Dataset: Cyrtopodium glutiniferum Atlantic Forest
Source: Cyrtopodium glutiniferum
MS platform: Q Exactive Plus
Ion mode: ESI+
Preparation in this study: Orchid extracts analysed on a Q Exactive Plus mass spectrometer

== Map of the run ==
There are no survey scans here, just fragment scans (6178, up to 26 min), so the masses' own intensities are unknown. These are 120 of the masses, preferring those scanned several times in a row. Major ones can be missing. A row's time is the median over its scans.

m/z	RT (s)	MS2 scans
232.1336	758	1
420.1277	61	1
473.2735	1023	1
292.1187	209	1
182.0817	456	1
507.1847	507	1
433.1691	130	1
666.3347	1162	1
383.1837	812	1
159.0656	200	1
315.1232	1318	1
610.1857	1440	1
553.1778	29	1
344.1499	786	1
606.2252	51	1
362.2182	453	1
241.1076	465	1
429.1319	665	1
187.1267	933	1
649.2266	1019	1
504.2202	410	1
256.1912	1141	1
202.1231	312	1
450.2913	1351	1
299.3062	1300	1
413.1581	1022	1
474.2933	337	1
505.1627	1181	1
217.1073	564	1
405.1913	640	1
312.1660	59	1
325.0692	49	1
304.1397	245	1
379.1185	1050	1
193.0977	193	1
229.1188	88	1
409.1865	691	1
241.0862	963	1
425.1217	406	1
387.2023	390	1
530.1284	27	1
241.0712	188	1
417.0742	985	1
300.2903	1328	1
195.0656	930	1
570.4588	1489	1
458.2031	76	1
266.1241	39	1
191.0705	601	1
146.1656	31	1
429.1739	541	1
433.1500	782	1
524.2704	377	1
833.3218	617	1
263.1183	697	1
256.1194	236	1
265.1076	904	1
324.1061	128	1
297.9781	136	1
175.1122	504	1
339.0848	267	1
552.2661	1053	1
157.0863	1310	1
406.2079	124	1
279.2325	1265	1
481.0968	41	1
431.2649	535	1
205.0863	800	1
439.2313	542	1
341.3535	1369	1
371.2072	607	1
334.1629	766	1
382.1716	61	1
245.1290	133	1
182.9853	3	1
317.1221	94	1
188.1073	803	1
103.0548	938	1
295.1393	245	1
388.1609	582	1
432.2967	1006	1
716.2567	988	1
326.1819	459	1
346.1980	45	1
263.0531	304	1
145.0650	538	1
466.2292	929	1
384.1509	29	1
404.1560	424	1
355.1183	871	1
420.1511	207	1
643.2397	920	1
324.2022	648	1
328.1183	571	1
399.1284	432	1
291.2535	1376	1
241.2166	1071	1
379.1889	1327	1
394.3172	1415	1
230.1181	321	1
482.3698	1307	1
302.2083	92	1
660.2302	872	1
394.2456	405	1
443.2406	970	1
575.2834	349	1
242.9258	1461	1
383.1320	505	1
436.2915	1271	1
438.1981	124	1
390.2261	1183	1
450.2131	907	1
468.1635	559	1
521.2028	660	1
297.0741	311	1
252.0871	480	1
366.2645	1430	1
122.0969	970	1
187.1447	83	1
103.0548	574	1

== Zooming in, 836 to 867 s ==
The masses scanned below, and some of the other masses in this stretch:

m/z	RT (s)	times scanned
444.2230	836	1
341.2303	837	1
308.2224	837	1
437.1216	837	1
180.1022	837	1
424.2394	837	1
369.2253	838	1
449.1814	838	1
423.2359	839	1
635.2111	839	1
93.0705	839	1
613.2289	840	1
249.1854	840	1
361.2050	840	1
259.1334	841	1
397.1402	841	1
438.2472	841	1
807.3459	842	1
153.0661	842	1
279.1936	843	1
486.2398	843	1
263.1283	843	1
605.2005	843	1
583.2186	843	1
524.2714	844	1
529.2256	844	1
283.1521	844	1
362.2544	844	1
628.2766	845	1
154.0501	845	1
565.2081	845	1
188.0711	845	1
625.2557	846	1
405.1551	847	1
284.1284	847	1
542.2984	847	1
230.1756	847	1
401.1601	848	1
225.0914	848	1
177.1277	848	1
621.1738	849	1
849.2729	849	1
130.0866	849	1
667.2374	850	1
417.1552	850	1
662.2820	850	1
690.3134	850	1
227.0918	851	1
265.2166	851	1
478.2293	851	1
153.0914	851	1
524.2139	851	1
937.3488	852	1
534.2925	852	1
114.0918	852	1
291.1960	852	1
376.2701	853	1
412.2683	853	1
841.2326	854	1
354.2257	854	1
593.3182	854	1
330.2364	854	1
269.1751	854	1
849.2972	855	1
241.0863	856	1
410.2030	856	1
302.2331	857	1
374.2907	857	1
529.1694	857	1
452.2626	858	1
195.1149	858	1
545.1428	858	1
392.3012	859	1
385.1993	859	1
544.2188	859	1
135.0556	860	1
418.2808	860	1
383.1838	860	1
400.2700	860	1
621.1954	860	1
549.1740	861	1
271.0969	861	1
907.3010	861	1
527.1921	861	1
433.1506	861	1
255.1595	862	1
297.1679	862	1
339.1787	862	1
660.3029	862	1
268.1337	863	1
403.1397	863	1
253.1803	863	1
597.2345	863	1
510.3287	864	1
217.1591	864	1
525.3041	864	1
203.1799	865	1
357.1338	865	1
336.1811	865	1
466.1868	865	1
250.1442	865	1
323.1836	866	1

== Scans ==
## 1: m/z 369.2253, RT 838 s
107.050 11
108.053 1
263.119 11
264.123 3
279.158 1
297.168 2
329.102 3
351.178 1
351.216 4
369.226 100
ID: Best ion formula, uncertain: C18H34NaO6+. Another ion of the same compound would help confirm this.

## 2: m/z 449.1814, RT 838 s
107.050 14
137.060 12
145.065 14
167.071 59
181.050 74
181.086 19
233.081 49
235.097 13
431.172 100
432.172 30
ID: Likely formula C23H28O9 ([M+H]+, ion C23H29O9+). Estimated probability 0.99. Likely class: Furanoid lignans.
Peak formulas, by exact mass: 431.172 C23H27O8+ loss of H2O | 235.097 C13H15O4+ | 233.081 C13H13O4+ | 181.086 C10H13O3+ | 181.050 C9H9O4+ | 167.071 C9H11O3+ | 145.065 C10H9O+ | 137.060 C8H9O2+ | 107.050 C7H7O+

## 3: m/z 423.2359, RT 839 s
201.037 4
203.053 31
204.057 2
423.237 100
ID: Likely formula C21H36O7 ([M+Na]+, ion C21H36NaO7+). Estimated probability 0.93.
Possible structures for C21H36O7 [M+Na]+ (probability): C=CC(C)(CCC=C(C)C(O)CC=C(C)C)OC1OC(CO)C(O)C(O)C1O: 0.10 | other: 0.90
Peak formulas, by exact mass: 423.237 C21H36NaO7+ (precursor) | 203.053 C6H12NaO6+ | 201.037 C6H10NaO6+

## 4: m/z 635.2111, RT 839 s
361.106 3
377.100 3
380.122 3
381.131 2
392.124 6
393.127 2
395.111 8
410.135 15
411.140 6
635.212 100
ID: Likely formula C32H36O12 ([M+Na]+, ion C32H36NaO12+). Estimated probability 0.99.
Possible structures for C32H36O12 [M+Na]+ (probability): COc1cc(C(=O)C(CO)Oc2c(OC)cc(C3Oc4c(OC)cc(C=CCO)cc4C3CO)cc2OC)cc(OC)c1O (in silico): 0.17 | other: 0.83
Peak formulas, by exact mass: 635.212 C32H36NaO12+ (precursor) | 410.135 C21H23NaO7+• | 395.111 C20H20NaO7+ | 377.100 C20H18NaO6+ | 361.106 C20H18NaO5+

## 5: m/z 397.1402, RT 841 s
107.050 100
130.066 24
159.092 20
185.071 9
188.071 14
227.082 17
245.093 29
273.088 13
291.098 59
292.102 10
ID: Likely formula C21H20N2O6 ([M+H]+, ion C21H21N2O6+). Estimated probability 0.99. Likely class: Carboxylic acids and derivatives.
Peak formulas, by exact mass: 291.098 C14H15N2O5+ | 273.088 C14H13N2O4+ | 245.093 C13H13N2O3+ | 227.082 C13H11N2O2+ | 188.071 C11H10NO2+ | 185.071 C11H9N2O+ | 159.092 C10H11N2+ | 130.066 C9H8N+ | 107.050 C7H7O+

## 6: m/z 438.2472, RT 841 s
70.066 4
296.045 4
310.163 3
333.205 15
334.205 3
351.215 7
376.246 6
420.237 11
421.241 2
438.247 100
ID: Likely formula C21H37NO7 ([M+Na]+, ion C21H37NNaO7+). Estimated probability 0.96.
Peak formulas, by exact mass: 438.247 C21H37NNaO7+ (precursor) | 351.215 C18H32NaO5+ loss of C3H5NO2 | 333.205 C18H30NaO4+ | 70.066 C4H8N+

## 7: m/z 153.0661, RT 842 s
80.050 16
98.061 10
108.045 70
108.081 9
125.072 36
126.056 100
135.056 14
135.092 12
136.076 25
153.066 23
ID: Ion formula C7H9N2O2+; adduct and structure open. Estimated probability 0.99.
Peak formulas, by exact mass: 153.066 C7H9N2O2+ (precursor) | 135.056 C7H7N2O+ loss of H2O | 126.056 C6H8NO2+ loss of HCN | 125.072 C6H9N2O+ loss of CO | 108.045 C6H6NO+ loss of CH3NO | 98.061 C5H8NO+ loss of C2HNO | 80.050 C5H6N+ loss of C2H3NO2

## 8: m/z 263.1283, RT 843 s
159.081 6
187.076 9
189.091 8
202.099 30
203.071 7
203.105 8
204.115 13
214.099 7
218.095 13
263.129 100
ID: Ion formula C15H19O4+; adduct and structure open. Estimated probability 1.00.
Peak formulas, by exact mass: 263.129 C15H19O4+ (precursor) | 218.095 C13H14O3+• | 214.099 C14H14O2+• | 204.115 C13H16O2+• | 203.071 C12H11O3+ loss of C3H8O | 202.099 C13H14O2+• | 189.091 C12H13O2+ loss of C3H6O2 | 187.076 C12H11O2+ loss of C3H8O2 | 159.081 C11H11O+

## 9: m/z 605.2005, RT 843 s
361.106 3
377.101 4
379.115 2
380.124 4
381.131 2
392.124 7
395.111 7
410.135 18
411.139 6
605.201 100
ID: Likely formula C31H34O11 ([M+Na]+, ion C31H34NaO11+). Estimated probability 0.99. Likely class: 2-arylbenzofuran flavonoids.
Possible structures for C31H34O11 [M+Na]+ (probability): COc1cc(C(=O)C(CO)Oc2c(OC)cc(C3Oc4c(OC)cc(C=CCO)cc4C3CO)cc2OC)ccc1O (in silico): 0.18 | other: 0.82
Peak formulas, by exact mass: 605.201 C31H34NaO11+ (precursor) | 410.135 C21H23NaO7+• | 395.111 C20H20NaO7+ | 377.101 C20H18NaO6+ | 361.106 C20H18NaO5+

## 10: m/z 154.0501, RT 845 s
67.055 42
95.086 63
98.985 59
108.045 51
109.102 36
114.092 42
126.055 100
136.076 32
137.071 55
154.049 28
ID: Likely formula C7H7NO3 ([M+H]+, ion C7H8NO3+). Much of the strong signal is not assigned to this ion.

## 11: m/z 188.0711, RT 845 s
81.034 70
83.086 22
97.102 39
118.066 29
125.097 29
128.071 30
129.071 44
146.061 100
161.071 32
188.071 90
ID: Ion formula C11H10NO2+; adduct and structure open. Estimated probability 1.00.
Peak formulas, by exact mass: 188.071 C11H10NO2+ (precursor) | 146.061 C9H8NO+ loss of C2H2O | 129.071 C10H9+ loss of CHNO2 | 118.066 C8H8N+ loss of C3H2O2 | 81.034 C5H5O+

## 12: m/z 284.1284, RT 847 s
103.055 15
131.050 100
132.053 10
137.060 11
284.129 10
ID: Ion formula C17H18NO3+; adduct and structure open. Estimated probability 1.00. Likely class: Cinnamic acids and derivatives.
Peak formulas, by exact mass: 284.129 C17H18NO3+ (precursor) | 137.060 C8H9O2+ | 131.050 C9H7O+ | 103.055 C8H7+

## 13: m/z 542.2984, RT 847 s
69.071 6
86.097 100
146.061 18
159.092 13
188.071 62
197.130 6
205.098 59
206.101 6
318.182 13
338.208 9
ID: Likely formula C28H39N5O6 ([M+H]+, ion C28H40N5O6+). Estimated probability 0.99. Likely class: Polypeptides.
Peak formulas, by exact mass: 318.182 C17H24N3O3+ | 205.098 C11H13N2O2+ | 197.130 C10H17N2O2+ | 188.071 C11H10NO2+ | 159.092 C10H11N2+ | 146.061 C9H8NO+ | 86.097 C5H12N+ | 69.071 C5H9+

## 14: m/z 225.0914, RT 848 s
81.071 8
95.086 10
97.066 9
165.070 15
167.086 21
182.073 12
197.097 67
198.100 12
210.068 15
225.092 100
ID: Ion formula C15H13O2+; adduct and structure open. Estimated probability 0.99.
Peak formulas, by exact mass: 225.092 C15H13O2+ (precursor) | 210.068 C14H10O2+• | 197.097 C14H13O+ loss of CO | 182.073 C13H10O+• | 167.086 C13H11+ loss of C2H2O2 | 165.070 C13H9+ loss of C2H4O2

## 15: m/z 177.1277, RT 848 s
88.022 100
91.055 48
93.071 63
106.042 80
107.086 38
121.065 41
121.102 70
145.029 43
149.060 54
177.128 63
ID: Ion formula C12H17O+; adduct and structure open. Estimated probability 1.00.
Peak formulas, by exact mass: 177.128 C12H17O+ (precursor) | 121.102 C9H13+ loss of C3H4O | 121.065 C8H9O+ loss of C4H8 | 107.086 C8H11+ loss of C4H6O | 106.042 C7H6O+• | 93.071 C7H9+ loss of C5H8O | 91.055 C7H7+ loss of C5H10O

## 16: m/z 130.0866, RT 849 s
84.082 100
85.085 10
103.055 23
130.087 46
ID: Likely formula C6H11NO2 ([M+H]+, ion C6H12NO2+). Estimated probability 0.91.
Peak formulas, by exact mass: 130.087 C6H12NO2+ (precursor) | 84.082 C5H10N+ loss of CH2O2

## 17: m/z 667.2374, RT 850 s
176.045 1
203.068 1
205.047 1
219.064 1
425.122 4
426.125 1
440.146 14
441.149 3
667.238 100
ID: [M+Na]+ of C33H40O13; a weak lead is COc1cc(C(O)C(CO)Oc2c(OC)cc(C3OCC4C(c5cc(OC)c(O)c(OC)c5)OCC34)cc2OC)cc(OC)c1O or something close to it. Estimated probability 0.52. Likely class: Furanoid lignans.
Possible structures for C33H40O13 [M+Na]+ (probability): COc1cc(C(O)C(CO)Oc2c(OC)cc(C3OCC4C(c5cc(OC)c(O)c(OC)c5)OCC34)cc2OC)cc(OC)c1O: 0.19 | COc1cc(C2OCC3C(c4cc(OC)c(OC(CO)C(O)c5ccc(OC)c(O)c5OC)c(OC)c4)OCC23)cc(OC)c1O: 0.13 | other: 0.68
Peak formulas, by exact mass: 667.238 C33H40NaO13+ (precursor) | 440.146 C22H25NaO8+• | 425.122 C21H22NaO8+ | 219.064 C10H12NaO4+ | 205.047 C9H10NaO4+ | 203.068 C10H12NaO3+

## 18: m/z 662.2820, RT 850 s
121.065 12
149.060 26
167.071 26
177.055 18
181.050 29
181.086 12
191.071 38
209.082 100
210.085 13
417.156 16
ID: Comes out with scan 17, and the two masses fit one molecule, C33H40O13, as [M+Na]+ there and [M+NH4]+ here. That would make the ion C33H44NO13+.
Peak formulas, by exact mass: 417.156 C22H25O8+ | 209.082 C11H13O4+ | 191.071 C11H11O3+ | 181.086 C10H13O3+ | 181.050 C9H9O4+ | 177.055 C10H9O3+ | 167.071 C9H11O3+ | 149.060 C9H9O2+ | 121.065 C8H9O+

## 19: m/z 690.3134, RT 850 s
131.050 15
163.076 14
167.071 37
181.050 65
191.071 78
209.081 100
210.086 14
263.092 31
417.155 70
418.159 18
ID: Likely formula C35H44O13 ([M+NH4]+, ion C35H48NO13+). Estimated probability 0.99.
Peak formulas, by exact mass: 417.155 C22H25O8+ | 263.092 C14H15O5+ | 209.081 C11H13O4+ | 191.071 C11H11O3+ | 181.050 C9H9O4+ | 167.071 C9H11O3+ | 163.076 C10H11O2+ | 131.050 C9H7O+

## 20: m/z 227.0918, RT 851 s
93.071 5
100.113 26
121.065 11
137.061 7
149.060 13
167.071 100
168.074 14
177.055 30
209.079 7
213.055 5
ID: Likely formula C11H14O5 ([M+H]+, ion C11H15O5+). Estimated probability 0.96.
Peak formulas, by exact mass: 177.055 C10H9O3+ | 167.071 C9H11O3+ loss of C2H4O2 | 149.060 C9H9O2+ loss of C2H6O3 | 137.061 C8H9O2+ loss of C3H6O3 | 121.065 C8H9O+ | 93.071 C7H9+

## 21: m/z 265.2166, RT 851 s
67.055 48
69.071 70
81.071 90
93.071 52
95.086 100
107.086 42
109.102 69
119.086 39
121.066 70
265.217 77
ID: Ion formula C17H29O2+; adduct and structure open. Estimated probability 1.00.
Peak formulas, by exact mass: 265.217 C17H29O2+ (precursor) | 121.066 C8H9O+ | 119.086 C9H11+ | 109.102 C8H13+ | 107.086 C8H11+ | 95.086 C7H11+ | 93.071 C7H9+ | 81.071 C6H9+ | 69.071 C5H9+ | 67.055 C5H7+

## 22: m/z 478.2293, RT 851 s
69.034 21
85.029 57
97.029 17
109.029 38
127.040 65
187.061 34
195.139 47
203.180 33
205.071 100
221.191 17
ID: Likely formula C21H32O11 ([M+NH4]+, ion C21H36NO11+). Estimated probability 0.99.
Peak formulas, by exact mass: 221.191 C15H25O+ | 205.071 C8H13O6+ | 203.180 C15H23+ | 195.139 C12H19O2+ | 187.061 C8H11O5+ | 127.040 C6H7O3+ | 109.029 C6H5O2+ | 97.029 C5H5O2+ | 85.029 C4H5O2+ | 69.034 C4H5O+

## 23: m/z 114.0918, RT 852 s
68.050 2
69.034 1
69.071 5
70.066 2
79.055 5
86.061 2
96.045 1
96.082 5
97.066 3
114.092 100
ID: Ion formula C6H12NO+; adduct and structure open. Estimated probability 1.00.
Peak formulas, by exact mass: 114.092 C6H12NO+ (precursor) | 97.066 C6H9O+ loss of NH3 | 96.082 C6H10N+ loss of H2O | 86.061 C4H8NO+ loss of C2H4 | 79.055 C6H7+ loss of H2O + NH3 | 70.066 C4H8N+ loss of C2H4O | 69.071 C5H9+ loss of CH3NO | 69.034 C4H5O+ loss of C2H7N | 68.050 C4H6N+ loss of C2H6O

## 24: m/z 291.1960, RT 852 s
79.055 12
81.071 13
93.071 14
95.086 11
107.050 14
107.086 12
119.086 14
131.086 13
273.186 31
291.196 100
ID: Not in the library, but it fragments like FA 18:4;O offset by -2.0157 = -H2. So [M+H]+ of C18H26O3. Most simply two fewer hydrogens (one more ring or double bond), position undetermined. Treat the relationship as a lead only.
Peak formulas, by exact mass: 291.196 C18H27O3+ (precursor) | 273.186 C18H25O2+ loss of H2O | 131.086 C10H11+ | 119.086 C9H11+ | 107.086 C8H11+ | 107.050 C7H7O+ | 95.086 C7H11+ | 93.071 C7H9+ | 81.071 C6H9+ | 79.055 C6H7+

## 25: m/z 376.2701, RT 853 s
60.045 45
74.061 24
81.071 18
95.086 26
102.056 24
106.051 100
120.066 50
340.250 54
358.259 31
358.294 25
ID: Likely formula C19H37NO6 ([M+H]+, ion C19H38NO6+). Estimated probability 0.96.
Peak formulas, by exact mass: 340.250 C19H34NO4+ loss of 2 H2O | 120.066 C4H10NO3+ | 106.051 C3H8NO3+ | 102.056 C4H8NO2+ | 95.086 C7H11+ | 81.071 C6H9+ | 74.061 C3H8NO+ | 60.045 C2H6NO+

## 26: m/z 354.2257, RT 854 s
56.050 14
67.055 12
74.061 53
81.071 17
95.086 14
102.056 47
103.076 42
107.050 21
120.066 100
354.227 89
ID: Candidate ion formulas, none certain: C17H31F3NO3+, score 0.21. Low-mass fragments fit 120.066 C4H10NO3+, 107.050 C7H7O+, 103.076 C5H11O2+, 102.056 C4H8NO2+, 95.086 C7H11+, 81.071 C6H9+, 74.061 C3H8NO+, 67.055 C5H7+, 56.050 C3H6N+.

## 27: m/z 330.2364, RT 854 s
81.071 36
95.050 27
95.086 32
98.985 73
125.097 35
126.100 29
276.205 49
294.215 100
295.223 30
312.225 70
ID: Ion formula C18H33O5+; adduct and structure open. The selected precursor is its M+1 isotope peak.

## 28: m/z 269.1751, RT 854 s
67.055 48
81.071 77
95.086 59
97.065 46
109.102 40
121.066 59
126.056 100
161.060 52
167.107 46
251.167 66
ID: Ion formula C15H25O4+; adduct and structure open. Estimated probability 0.99.
Peak formulas, by exact mass: 251.167 C15H23O3+ loss of H2O | 167.107 C10H15O2+ | 121.066 C8H9O+ | 109.102 C8H13+ | 97.065 C6H9O+ | 95.086 C7H11+ | 81.071 C6H9+ | 67.055 C5H7+

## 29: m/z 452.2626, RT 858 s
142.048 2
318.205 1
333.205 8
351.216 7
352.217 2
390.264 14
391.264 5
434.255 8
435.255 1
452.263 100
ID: Likely formula C22H39NO7 ([M+Na]+, ion C22H39NNaO7+). Estimated probability 0.97.
Peak formulas, by exact mass: 452.263 C22H39NNaO7+ (precursor) | 390.264 C21H37NNaO4+ loss of CH2O3 | 351.216 C18H32NaO5+ | 333.205 C18H30NaO4+ | 318.205 C17H29NNaO3+ | 142.048 C4H9NNaO3+

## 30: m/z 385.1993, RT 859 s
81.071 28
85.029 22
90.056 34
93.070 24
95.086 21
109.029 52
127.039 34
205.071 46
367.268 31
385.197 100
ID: Low-mass fragments fit 127.039 C6H7O3+, 109.029 C6H5O2+, 95.086 C7H11+, 93.070 C7H9+, 90.056 C3H8NO2+, 85.029 C4H5O2+, 81.071 C6H9+.

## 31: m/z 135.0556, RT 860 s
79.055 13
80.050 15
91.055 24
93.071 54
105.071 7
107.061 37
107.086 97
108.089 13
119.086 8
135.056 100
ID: Likely formula C7H6N2O ([M+H]+, ion C7H7N2O+).

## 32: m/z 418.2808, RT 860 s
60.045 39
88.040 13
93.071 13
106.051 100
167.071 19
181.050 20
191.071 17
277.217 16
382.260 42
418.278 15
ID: Likely formula C21H39NO7 ([M+H]+, ion C21H40NO7+). Estimated probability 0.95. Likely class: Carboxylic acids and derivatives.
Peak formulas, by exact mass: 418.278 C21H40NO7+ (precursor) | 382.260 C21H36NO5+ loss of 2 H2O | 277.217 C18H29O2+ | 191.071 C11H11O3+ | 181.050 C9H9O4+ | 167.071 C9H11O3+ | 106.051 C3H8NO3+ | 93.071 C7H9+ | 88.040 C3H6NO2+ | 60.045 C2H6NO+

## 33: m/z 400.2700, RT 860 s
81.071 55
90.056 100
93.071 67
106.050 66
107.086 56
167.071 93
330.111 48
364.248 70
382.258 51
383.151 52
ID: Ion formula C21H38NO6+; adduct and structure open. Estimated probability 0.94.
Peak formulas, by exact mass: 167.071 C9H11O3+ | 107.086 C8H11+ | 106.050 C3H8NO3+ | 93.071 C7H9+ | 90.056 C3H8NO2+ | 81.071 C6H9+

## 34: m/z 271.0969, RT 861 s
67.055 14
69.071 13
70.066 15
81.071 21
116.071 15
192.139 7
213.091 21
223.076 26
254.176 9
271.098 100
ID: Low-mass fragments fit 116.071 C5H10NO2+, 81.071 C6H9+, 70.066 C4H8N+, 69.071 C5H9+, 67.055 C5H7+. Commonly read as 70.066 (proline immonium), though other structures fit.

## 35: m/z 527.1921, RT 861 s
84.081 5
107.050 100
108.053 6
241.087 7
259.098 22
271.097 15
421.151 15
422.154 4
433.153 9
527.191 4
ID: Likely formula C28H30O10 ([M+H]+, ion C28H31O10+). Estimated probability 0.99. Likely class: Stilbenes.
Peak formulas, by exact mass: 527.191 C28H31O10+ (precursor) | 433.153 C22H25O9+ loss of C6H6O | 421.151 C21H25O9+ | 259.098 C15H15O4+ | 241.087 C15H13O3+ | 107.050 C7H7O+

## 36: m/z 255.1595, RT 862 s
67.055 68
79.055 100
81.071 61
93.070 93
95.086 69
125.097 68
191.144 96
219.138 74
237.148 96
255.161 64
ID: Ion formula C14H23O4+; adduct and structure open. Estimated probability 0.99.
Peak formulas, by exact mass: 255.161 C14H23O4+ (precursor) | 219.138 C14H19O2+ loss of 2 H2O | 191.144 C13H19O+ loss of CH2O2 + H2O | 125.097 C8H13O+ | 95.086 C7H11+ | 93.070 C7H9+ | 81.071 C6H9+ | 79.055 C6H7+ | 67.055 C5H7+

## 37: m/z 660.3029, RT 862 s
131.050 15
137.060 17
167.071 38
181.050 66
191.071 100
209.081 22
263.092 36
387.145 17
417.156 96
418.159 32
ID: Likely formula C34H42O12 ([M+NH4]+, ion C34H46NO12+). Estimated probability 0.99. Likely class: Furanoid lignans.
Possible structures for C34H42O12 [M+NH4]+ (probability): CCOC(c1ccc(O)c(OC)c1)C(CO)Oc1c(OC)cc(C2OCC3C(c4cc(OC)c(O)c(OC)c4)OCC23)cc1OC (in silico): 0.10 | other: 0.90
Peak formulas, by exact mass: 417.156 C22H25O8+ | 387.145 C21H23O7+ | 263.092 C14H15O5+ | 209.081 C11H13O4+ | 191.071 C11H11O3+ | 181.050 C9H9O4+ | 167.071 C9H11O3+ | 137.060 C8H9O2+ | 131.050 C9H7O+

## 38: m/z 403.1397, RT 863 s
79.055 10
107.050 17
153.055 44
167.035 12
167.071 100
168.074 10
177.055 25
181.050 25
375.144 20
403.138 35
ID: Ion formula C21H23O8+; adduct and structure open. Estimated probability 1.00.
Peak formulas, by exact mass: 403.138 C21H23O8+ (precursor) | 181.050 C9H9O4+ | 177.055 C10H9O3+ | 167.071 C9H11O3+ | 167.035 C8H7O4+ | 153.055 C8H9O3+ | 107.050 C7H7O+ | 79.055 C6H7+

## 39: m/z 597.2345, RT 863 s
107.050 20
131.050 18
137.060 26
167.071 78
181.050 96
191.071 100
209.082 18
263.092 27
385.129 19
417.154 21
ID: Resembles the [M+H]+ spectrum of HDPP-syringaresinol (COc1cc(C(=O)C(CO)Oc2c(OC)cc(C3OCC4C(c5cc(OC)c(O)c(OC)c5)OCC34)cc2OC)cc(OC)c1O, m/z 643.2385); the precursor differs by -CH2O2. Ion C32H37O11+, neutral C32H36O11. The link is tentative.
Peak formulas, by exact mass: 263.092 C14H15O5+ | 209.082 C11H13O4+ | 191.071 C11H11O3+ | 181.050 C9H9O4+ | 167.071 C9H11O3+ | 137.060 C8H9O2+ | 131.050 C9H7O+ | 107.050 C7H7O+

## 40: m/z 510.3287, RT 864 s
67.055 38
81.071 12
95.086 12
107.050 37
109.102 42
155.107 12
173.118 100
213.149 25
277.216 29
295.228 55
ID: Likely formula C24H44O10 ([M+NH4]+, ion C24H48NO10+). Estimated probability 0.98.
Peak formulas, by exact mass: 213.149 C12H21O3+ | 173.118 C9H17O3+ | 155.107 C9H15O2+ | 109.102 C8H13+ | 107.050 C7H7O+ | 95.086 C7H11+ | 81.071 C6H9+ | 67.055 C5H7+

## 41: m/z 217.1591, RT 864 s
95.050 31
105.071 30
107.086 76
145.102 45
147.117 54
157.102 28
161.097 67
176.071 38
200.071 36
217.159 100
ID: The ion is best explained as C15H21O+.
Peak formulas, by exact mass: 217.159 C15H21O+ (precursor) | 161.097 C11H13O+ loss of C4H8 | 157.102 C12H13+ loss of C3H8O | 147.117 C11H15+ loss of C4H6O | 145.102 C11H13+ loss of C4H8O | 107.086 C8H11+ | 105.071 C8H9+ | 95.050 C6H7O+

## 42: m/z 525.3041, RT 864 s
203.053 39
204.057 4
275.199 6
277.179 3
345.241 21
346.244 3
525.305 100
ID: Likely formula C26H46O9 ([M+Na]+, ion C26H46NaO9+). Estimated probability 0.97. Likely class: Prenol lipids.
Peak formulas, by exact mass: 525.305 C26H46NaO9+ (precursor) | 345.241 C20H34NaO3+ | 277.179 C15H26NaO3+ | 275.199 C16H28NaO2+ | 203.053 C6H12NaO6+

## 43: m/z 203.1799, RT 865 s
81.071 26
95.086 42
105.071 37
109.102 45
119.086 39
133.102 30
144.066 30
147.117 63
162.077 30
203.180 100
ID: Ion formula C15H23+; adduct and structure open. Estimated probability 1.00.
Peak formulas, by exact mass: 203.180 C15H23+ (precursor) | 147.117 C11H15+ loss of C4H8 | 133.102 C10H13+ loss of C5H10 | 119.086 C9H11+ loss of C6H12 | 109.102 C8H13+ loss of C7H10 | 105.071 C8H9+ loss of C7H14 | 95.086 C7H11+ | 81.071 C6H9+

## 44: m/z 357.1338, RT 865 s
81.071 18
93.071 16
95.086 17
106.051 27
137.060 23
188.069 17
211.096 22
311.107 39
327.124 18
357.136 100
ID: Mass differences fit CH2O to 327.124. Low-mass fragments fit 137.060 C8H9O2+, 106.051 C3H8NO3+, 95.086 C7H11+, 93.071 C7H9+, 81.071 C6H9+.

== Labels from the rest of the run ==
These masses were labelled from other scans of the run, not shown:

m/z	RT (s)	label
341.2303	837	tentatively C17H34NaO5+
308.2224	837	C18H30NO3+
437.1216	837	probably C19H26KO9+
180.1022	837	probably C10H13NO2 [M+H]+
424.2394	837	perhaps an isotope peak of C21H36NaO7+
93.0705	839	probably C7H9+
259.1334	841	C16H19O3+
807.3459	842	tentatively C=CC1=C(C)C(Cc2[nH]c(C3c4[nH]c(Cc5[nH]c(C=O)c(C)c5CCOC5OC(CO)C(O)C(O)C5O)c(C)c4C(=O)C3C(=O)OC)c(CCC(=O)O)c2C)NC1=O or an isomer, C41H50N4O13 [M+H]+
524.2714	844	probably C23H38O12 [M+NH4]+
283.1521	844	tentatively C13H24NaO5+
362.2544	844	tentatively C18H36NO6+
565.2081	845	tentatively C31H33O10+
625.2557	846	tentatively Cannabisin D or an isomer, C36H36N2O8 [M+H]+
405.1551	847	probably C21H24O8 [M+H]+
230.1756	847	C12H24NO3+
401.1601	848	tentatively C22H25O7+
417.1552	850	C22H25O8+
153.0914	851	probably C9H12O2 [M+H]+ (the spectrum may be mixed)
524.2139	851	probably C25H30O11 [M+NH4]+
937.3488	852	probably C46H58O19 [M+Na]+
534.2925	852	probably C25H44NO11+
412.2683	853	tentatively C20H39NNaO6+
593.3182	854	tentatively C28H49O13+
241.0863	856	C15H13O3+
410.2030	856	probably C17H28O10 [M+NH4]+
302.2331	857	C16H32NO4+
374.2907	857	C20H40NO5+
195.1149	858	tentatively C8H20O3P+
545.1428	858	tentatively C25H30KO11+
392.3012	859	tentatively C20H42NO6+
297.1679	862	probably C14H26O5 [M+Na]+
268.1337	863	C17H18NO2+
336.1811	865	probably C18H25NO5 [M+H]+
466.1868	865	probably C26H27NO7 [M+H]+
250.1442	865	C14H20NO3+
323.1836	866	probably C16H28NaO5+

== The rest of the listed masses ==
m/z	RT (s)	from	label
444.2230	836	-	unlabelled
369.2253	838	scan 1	tentatively C18H34NaO6+
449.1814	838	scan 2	probably C23H28O9 [M+H]+
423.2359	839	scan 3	probably C21H36O7 [M+Na]+
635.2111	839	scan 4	probably C32H36O12 [M+Na]+
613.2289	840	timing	probably [M+H]+ of the molecule that gives 635.2111 (C32H36O12)
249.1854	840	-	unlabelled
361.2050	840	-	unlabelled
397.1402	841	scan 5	probably C21H20N2O6 [M+H]+
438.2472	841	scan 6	probably C21H37NO7 [M+Na]+
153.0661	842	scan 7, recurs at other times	C7H9N2O2+ (perhaps background, or a peak's tail)
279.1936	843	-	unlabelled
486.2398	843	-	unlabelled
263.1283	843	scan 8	C15H19O4+
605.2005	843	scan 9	probably C31H34O11 [M+Na]+
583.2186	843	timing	probably [M+H]+ of the molecule that gives 605.2005 (C31H34O11)
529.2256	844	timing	probably [M+Na]+ of the molecule that gives 524.2714 (C23H38O12)
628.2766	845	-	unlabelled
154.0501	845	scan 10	probably C7H7NO3 [M+H]+ (the spectrum may be mixed)
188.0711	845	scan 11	C11H10NO2+
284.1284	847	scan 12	C17H18NO3+
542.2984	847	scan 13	probably C28H39N5O6 [M+H]+
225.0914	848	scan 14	C15H13O2+
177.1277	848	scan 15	C12H17O+
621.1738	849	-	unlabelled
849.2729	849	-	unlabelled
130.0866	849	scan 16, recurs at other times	probably C6H11NO2 [M+H]+ (perhaps background, or a peak's tail)
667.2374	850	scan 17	tentatively COc1cc(C(O)C(CO)Oc2c(OC)cc(C3OCC4C(c5cc(OC)c(O)c(OC)c5)OCC34)cc2OC)cc(OC)c1O or an isomer, C33H40O13 [M+Na]+
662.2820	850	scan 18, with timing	probably [M+NH4]+ of the molecule that gives 667.2374 (C33H40O13)
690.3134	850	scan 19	probably C35H44O13 [M+NH4]+
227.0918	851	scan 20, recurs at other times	probably C11H14O5 [M+H]+ (perhaps background, or a peak's tail)
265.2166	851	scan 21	C17H29O2+
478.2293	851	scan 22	probably C21H32O11 [M+NH4]+
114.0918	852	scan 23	C6H12NO+
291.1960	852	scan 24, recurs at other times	probably C18H26O3 [M+H]+ (perhaps background, or a peak's tail)
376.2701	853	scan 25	probably C19H37NO6 [M+H]+
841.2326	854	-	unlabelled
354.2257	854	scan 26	unlabelled
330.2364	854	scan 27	perhaps an isotope peak of C18H33O5+
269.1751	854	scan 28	C15H25O4+
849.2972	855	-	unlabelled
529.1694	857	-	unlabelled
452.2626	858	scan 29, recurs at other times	probably C22H39NO7 [M+Na]+ (perhaps background, or a peak's tail)
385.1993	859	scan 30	unlabelled
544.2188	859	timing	probably [M+NH4]+ of the molecule that gives 527.1921 (C28H30O10)
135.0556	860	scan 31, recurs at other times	probably C7H6N2O [M+H]+ (perhaps background, or a peak's tail)
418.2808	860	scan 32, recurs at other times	probably C21H39NO7 [M+H]+ (perhaps background, or a peak's tail)
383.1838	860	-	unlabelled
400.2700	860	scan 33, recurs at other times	C21H38NO6+ (perhaps background, or a peak's tail)
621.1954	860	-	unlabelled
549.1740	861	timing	probably [M+Na]+ of the molecule that gives 527.1921 (C28H30O10)
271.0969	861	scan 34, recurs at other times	unlabelled (perhaps background, or a peak's tail)
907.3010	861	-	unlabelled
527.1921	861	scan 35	probably C28H30O10 [M+H]+
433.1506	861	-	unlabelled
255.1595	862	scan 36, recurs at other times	C14H23O4+ (perhaps background, or a peak's tail)
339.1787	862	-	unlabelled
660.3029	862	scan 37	probably C34H42O12 [M+NH4]+
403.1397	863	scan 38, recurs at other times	C21H23O8+ (perhaps background, or a peak's tail)
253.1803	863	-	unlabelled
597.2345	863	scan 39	probably C32H36O11 [M+H]+
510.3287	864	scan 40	probably C24H44O10 [M+NH4]+
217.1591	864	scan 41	C15H21O+
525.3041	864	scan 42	probably C26H46O9 [M+Na]+
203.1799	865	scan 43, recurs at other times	C15H23+ (perhaps background, or a peak's tail)
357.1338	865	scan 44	unlabelled

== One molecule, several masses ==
- At 839 s, 2 masses probably come from one molecule, C32H36O12: 635.2111 [M+Na]+ and 613.2289 [M+H]+.
- At 843 s, 2 masses probably come from one molecule, C31H34O11: 605.2005 [M+Na]+ and 583.2186 [M+H]+.
- At 844 s, 2 masses probably come from one molecule, C23H38O12: 524.2714 [M+NH4]+ and 529.2256 [M+Na]+.
- At 850 s, 2 masses probably come from one molecule, tentatively COc1cc(C(O)C(CO)Oc2c(OC)cc(C3OCC4C(c5cc(OC)c(O)c(OC)c5)OCC34)cc2OC)cc(OC)c1O or an isomer (C33H40O13): 667.2374 [M+Na]+ and 662.2820 [M+NH4]+.
- At 861 s, 3 masses probably come from one molecule, C28H30O10: 527.1921 [M+H]+, 549.1740 [M+Na]+ and 544.2188 [M+NH4]+.